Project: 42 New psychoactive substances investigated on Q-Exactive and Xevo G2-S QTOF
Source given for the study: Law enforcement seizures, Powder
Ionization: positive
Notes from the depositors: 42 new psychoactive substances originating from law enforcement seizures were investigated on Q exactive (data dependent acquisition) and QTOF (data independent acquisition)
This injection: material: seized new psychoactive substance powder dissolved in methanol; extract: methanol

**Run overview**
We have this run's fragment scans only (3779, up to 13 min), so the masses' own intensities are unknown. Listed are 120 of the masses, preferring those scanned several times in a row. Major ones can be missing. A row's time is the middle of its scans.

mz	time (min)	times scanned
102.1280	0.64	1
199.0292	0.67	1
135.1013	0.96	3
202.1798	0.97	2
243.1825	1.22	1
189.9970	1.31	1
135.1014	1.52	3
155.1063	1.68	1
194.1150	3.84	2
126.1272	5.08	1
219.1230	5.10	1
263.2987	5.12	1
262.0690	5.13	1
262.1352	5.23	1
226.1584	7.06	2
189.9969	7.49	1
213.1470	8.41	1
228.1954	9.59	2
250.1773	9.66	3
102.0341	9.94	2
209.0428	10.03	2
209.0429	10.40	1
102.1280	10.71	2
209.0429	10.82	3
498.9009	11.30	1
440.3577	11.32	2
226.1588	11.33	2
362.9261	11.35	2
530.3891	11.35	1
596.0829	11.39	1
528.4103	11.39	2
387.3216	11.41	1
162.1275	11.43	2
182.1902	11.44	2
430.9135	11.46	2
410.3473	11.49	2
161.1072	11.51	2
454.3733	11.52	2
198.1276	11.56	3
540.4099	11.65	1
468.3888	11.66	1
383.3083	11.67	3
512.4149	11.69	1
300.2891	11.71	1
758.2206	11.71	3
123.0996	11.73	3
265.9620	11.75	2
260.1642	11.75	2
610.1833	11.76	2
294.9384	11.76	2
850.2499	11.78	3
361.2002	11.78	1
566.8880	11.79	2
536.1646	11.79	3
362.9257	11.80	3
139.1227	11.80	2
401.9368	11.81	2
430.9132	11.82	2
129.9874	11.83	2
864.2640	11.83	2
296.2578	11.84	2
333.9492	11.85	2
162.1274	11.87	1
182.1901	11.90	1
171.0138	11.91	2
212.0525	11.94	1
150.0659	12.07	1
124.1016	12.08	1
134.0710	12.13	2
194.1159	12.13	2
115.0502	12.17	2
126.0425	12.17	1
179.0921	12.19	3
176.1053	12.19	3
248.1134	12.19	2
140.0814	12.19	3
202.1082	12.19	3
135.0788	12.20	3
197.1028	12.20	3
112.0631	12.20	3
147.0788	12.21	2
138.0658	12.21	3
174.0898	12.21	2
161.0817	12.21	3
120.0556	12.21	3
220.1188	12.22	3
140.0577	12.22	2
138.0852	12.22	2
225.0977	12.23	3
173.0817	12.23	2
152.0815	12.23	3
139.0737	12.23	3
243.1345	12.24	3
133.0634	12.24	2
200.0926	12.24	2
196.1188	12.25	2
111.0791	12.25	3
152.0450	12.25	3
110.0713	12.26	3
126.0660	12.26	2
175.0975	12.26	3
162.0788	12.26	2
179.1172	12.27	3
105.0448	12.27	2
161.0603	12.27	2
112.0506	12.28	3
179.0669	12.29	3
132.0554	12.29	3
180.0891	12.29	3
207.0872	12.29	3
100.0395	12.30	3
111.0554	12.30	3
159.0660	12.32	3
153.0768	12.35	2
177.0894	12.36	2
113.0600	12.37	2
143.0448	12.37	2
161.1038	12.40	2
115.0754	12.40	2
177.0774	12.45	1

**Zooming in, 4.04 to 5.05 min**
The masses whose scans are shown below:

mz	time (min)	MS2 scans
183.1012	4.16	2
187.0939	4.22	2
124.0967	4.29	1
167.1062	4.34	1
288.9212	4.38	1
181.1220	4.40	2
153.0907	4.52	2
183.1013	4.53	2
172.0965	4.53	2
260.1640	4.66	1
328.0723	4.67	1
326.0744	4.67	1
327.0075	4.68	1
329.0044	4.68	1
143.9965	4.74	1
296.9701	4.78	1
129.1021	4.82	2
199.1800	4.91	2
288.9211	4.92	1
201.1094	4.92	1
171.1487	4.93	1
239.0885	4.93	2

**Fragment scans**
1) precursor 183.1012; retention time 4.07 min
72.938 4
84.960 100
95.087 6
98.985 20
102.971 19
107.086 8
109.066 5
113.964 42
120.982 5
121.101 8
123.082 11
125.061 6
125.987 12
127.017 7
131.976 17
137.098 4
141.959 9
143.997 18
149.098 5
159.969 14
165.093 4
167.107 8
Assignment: Tentative composition C10H15O3+. The call may need more than this one scan. Much of the strong signal is not assigned to this ion.

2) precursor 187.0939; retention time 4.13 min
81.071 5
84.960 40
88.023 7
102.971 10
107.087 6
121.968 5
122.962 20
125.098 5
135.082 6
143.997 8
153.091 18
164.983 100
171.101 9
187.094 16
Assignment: Formula: undetermined. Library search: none.

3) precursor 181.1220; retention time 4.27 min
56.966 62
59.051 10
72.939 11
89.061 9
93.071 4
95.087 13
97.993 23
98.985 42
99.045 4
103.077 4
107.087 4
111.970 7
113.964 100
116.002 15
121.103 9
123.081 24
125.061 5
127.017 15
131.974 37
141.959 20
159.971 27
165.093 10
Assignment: Ion C11H17O2+, likely [M+H]+ of C11H16O2; structure open. Much of the strong signal is not assigned to this ion.

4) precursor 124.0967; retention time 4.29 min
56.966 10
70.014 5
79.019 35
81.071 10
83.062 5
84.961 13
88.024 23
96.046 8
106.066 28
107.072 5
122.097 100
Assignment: Formula: undetermined. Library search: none.

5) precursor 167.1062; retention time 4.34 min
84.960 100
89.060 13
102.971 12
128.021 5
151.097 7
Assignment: Tentative composition C10H15O2+. Possibly formed in the source. Much of the strong signal is not assigned to this ion.

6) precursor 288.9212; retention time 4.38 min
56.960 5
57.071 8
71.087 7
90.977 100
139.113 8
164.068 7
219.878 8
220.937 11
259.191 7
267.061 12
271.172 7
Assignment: Likely inorganic or metal-containing ion.

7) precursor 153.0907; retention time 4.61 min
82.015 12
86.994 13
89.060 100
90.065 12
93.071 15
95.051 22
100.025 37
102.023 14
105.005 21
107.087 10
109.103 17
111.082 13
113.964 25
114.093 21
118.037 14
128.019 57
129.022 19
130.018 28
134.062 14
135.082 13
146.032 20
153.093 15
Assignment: Ion C9H13O2+, likely [M+H]+ of C9H12O2; structure open. Much of the strong signal is not assigned to this ion.

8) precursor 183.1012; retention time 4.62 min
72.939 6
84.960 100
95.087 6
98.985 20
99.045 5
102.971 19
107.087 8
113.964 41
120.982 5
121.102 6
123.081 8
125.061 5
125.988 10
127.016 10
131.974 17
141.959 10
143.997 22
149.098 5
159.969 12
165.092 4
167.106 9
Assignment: Tentative composition C10H15O3+. The call may need more than this one scan. Much of the strong signal is not assigned to this ion.

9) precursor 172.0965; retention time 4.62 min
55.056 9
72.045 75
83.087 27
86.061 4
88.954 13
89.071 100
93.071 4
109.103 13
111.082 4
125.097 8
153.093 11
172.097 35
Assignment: Tentative composition C8H14NO3+.

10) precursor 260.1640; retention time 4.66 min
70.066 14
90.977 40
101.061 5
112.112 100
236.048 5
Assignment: By mass alone: 112.112 C7H14N+, 70.066 C4H8N+. Formula: undetermined. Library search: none.

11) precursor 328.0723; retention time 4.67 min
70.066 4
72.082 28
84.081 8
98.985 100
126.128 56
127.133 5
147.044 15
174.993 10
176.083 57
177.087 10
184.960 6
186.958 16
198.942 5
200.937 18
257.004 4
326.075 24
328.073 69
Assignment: By mass alone: 126.128 C8H16N+, 84.081 C5H10N+, 72.082 C4H10N+. Formula: undetermined. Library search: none.

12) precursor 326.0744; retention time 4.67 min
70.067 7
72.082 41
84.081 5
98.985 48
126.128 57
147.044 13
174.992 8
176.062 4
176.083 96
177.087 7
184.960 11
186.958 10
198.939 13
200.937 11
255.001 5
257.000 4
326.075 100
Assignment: Tentative composition C15H21BrNO2+.
Peaks:
  m/z 70.067 C4H8N+
  m/z 72.082 C4H10N+
  m/z 84.081 C5H10N+
  m/z 126.128 C8H16N+ (loss of C7H5BrO2)
  m/z 147.044 C9H7O2+ (loss of C6H14BrN)
  m/z 184.960 C7H6BrO+ (loss of C8H15NO)
  m/z 198.939 C7H4BrO2+ (loss of C8H17N)
  m/z 255.001 C11H12BrO2+ (loss of C4H9N)
  m/z 326.075 precursor
Structure candidates for C15H20BrNO2 [M+H]+, most likely first:
  0.08 CCCC(C(=O)c1ccc(Br)c(O)c1)N1CCCC1 (in silico)
  0.04 CCCC(C(=O)c1ccc(Br)cc1O)N1CCCC1 (in silico)
  0.88 other

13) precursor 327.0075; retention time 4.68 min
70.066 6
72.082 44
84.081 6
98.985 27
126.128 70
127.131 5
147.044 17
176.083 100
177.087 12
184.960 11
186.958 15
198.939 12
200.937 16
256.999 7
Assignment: By mass alone: 126.128 C8H16N+, 84.081 C5H10N+, 72.082 C4H10N+, 70.066 C4H8N+. Formula: undetermined. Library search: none.

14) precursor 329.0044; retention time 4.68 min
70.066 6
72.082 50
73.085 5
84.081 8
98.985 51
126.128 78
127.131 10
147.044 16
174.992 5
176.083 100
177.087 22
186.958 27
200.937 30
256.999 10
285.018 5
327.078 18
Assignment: By mass alone: 126.128 C8H16N+, 84.081 C5H10N+, 72.082 C4H10N+, 70.066 C4H8N+. Formula: undetermined. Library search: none.

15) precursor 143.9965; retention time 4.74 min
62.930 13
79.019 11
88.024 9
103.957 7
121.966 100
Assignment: Likely inorganic or metal-containing ion.

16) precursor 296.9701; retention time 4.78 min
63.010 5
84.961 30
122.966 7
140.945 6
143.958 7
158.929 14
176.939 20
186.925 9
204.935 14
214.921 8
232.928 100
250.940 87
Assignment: Likely inorganic or metal-containing ion.

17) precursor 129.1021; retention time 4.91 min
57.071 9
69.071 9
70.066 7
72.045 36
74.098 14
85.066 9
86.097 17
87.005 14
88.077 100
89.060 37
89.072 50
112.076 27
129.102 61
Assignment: The ion is C6H13N2O+.
Peaks:
  m/z 57.071 C4H9+ (loss of C2H4N2O)
  m/z 69.071 C5H9+ (loss of CH4N2O)
  m/z 70.066 C4H8N+ (loss of C2H5NO)
  m/z 72.045 C3H6NO+ (loss of C3H7N)
  m/z 74.098 C4H12N+ (loss of C2HNO)
  m/z 85.066 C5H9O+ (loss of CH4N2)
  m/z 86.097 C5H12N+ (loss of HNCO)
  m/z 88.077 C4H10NO+ (loss of C2H3N)
  m/z 89.072 C3H9N2O+ (loss of C3H4)
  m/z 112.076 C6H10NO+ (loss of NH3)
  m/z 129.102 precursor

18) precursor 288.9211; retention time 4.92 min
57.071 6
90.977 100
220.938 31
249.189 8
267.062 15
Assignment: Likely inorganic or metal-containing ion. This scan alone may not settle the call.

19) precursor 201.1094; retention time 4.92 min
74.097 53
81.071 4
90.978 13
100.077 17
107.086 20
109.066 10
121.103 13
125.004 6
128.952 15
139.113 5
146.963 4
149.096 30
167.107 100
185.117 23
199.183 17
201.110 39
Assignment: Tentative composition C8H18NaO4+. This ion alone may not settle the call. Much of the strong signal is not assigned to this ion.

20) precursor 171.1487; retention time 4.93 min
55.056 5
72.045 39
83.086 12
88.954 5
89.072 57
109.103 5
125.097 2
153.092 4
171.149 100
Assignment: Ion C9H19N2O+, likely [M+H]+ of C9H18N2O; structure open.
Peaks:
  m/z 55.056 C4H7+ (loss of C5H12N2O)
  m/z 72.045 C3H6NO+ (loss of C6H13N)
  m/z 83.086 C6H11+ (loss of C3H8N2O)
  m/z 89.072 C3H9N2O+ (loss of C6H10)
  m/z 109.103 C8H13+ (loss of CH6N2O)
  m/z 125.097 C8H13O+ (loss of CH6N2)
  m/z 171.149 precursor
Structure candidates for C9H18N2O [M+H]+, most likely first:
  0.49 3-Cyclohexyl-1,1-dimethylurea, CN(C)C(=O)NC1CCCCC1
  0.51 other

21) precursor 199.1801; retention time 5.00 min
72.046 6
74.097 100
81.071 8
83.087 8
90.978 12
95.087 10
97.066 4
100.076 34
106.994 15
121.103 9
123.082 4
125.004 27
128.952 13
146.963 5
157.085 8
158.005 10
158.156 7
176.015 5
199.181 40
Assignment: Ion C11H23N2O+, likely [M+H]+ of C11H22N2O; structure open. Class: Organic carbonic acids and derivatives.
Peaks:
  m/z 72.046 C3H6NO+ (loss of C8H17N)
  m/z 74.097 C4H12N+ (loss of C7H11NO)
  m/z 81.071 C6H9+ (loss of C5H14N2O)
  m/z 83.087 C6H11+ (loss of C5H12N2O)
  m/z 95.087 C7H11+ (loss of C4H12N2O)
  m/z 97.066 C6H9O+ (loss of C5H14N2)
  m/z 100.076 C5H10NO+ (loss of C6H13N)
  m/z 121.103 C9H13+
  m/z 158.156 C9H20NO+ (loss of C2H3N)
  m/z 199.181 precursor
Structure candidates for C11H22N2O [M+H]+, most likely first:
  0.36 3-cyclohexyl-1,1-diethylurea, CCN(CC)C(=O)NC1CCCCC1
  0.64 other

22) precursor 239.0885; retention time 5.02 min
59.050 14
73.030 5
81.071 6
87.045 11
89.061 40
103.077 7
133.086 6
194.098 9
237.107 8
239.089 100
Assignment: Tentatively Lactone G (AA-DEG), O=C1CCCCC(=O)OCCOCCO1 (C10H16O5, [M+Na]+). This ion alone may not settle the call.
Peaks:
  m/z 59.050 C3H7O+ (loss of C7H9NaO4)
  m/z 73.030 C3H5O2+ (loss of C7H11NaO3)
  m/z 81.071 C6H9+ (loss of C4H7NaO5)
  m/z 87.045 C4H7O2+ (loss of C6H9NaO3)
  m/z 89.061 C4H9O2+ (loss of C6H7NaO3)
  m/z 103.077 C5H11O2+ (loss of C5H5NaO3)
  m/z 133.086 C6H13O3+ (loss of C4H3NaO2)
  m/z 239.089 precursor

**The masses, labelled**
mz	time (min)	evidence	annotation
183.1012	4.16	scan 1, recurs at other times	tentatively C10H15O3+ (the spectrum may be mixed) (perhaps background, or a peak's tail)
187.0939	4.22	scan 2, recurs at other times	unknown (perhaps background, or a peak's tail)
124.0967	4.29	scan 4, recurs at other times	unknown (perhaps background, or a peak's tail)
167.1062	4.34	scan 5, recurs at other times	tentatively C10H15O2+ (the spectrum may be mixed) (perhaps background, or a peak's tail)
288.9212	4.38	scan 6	probably an inorganic or metal-containing ion
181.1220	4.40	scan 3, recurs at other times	probably C11H16O2 [M+H]+ (the spectrum may be mixed) (perhaps background, or a peak's tail)
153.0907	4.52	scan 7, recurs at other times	probably C9H12O2 [M+H]+ (the spectrum may be mixed) (perhaps background, or a peak's tail)
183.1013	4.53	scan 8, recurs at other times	tentatively C10H15O3+ (the spectrum may be mixed) (perhaps background, or a peak's tail)
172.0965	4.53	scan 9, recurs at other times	tentatively C8H14NO3+ (perhaps background, or a peak's tail)
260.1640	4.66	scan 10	unknown
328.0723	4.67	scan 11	unknown
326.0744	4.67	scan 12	tentatively C15H21BrNO2+
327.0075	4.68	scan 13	unknown
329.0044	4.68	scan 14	unknown
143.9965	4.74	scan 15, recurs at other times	probably an inorganic or metal-containing ion (perhaps background, or a peak's tail)
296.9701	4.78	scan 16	probably an inorganic or metal-containing ion
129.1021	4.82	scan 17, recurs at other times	C6H13N2O+ (perhaps background, or a peak's tail)
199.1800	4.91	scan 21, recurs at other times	probably C11H22N2O [M+H]+ (perhaps background, or a peak's tail)
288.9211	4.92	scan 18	probably an inorganic or metal-containing ion
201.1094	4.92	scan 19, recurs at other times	tentatively C8H18NaO4+ (the spectrum may be mixed) (perhaps background, or a peak's tail)
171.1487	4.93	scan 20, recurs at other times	probably C9H18N2O [M+H]+ (perhaps background, or a peak's tail)
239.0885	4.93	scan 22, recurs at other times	tentatively Lactone G (AA-DEG), C10H16O5 [M+Na]+, usually a lab contaminant (perhaps background, or a peak's tail)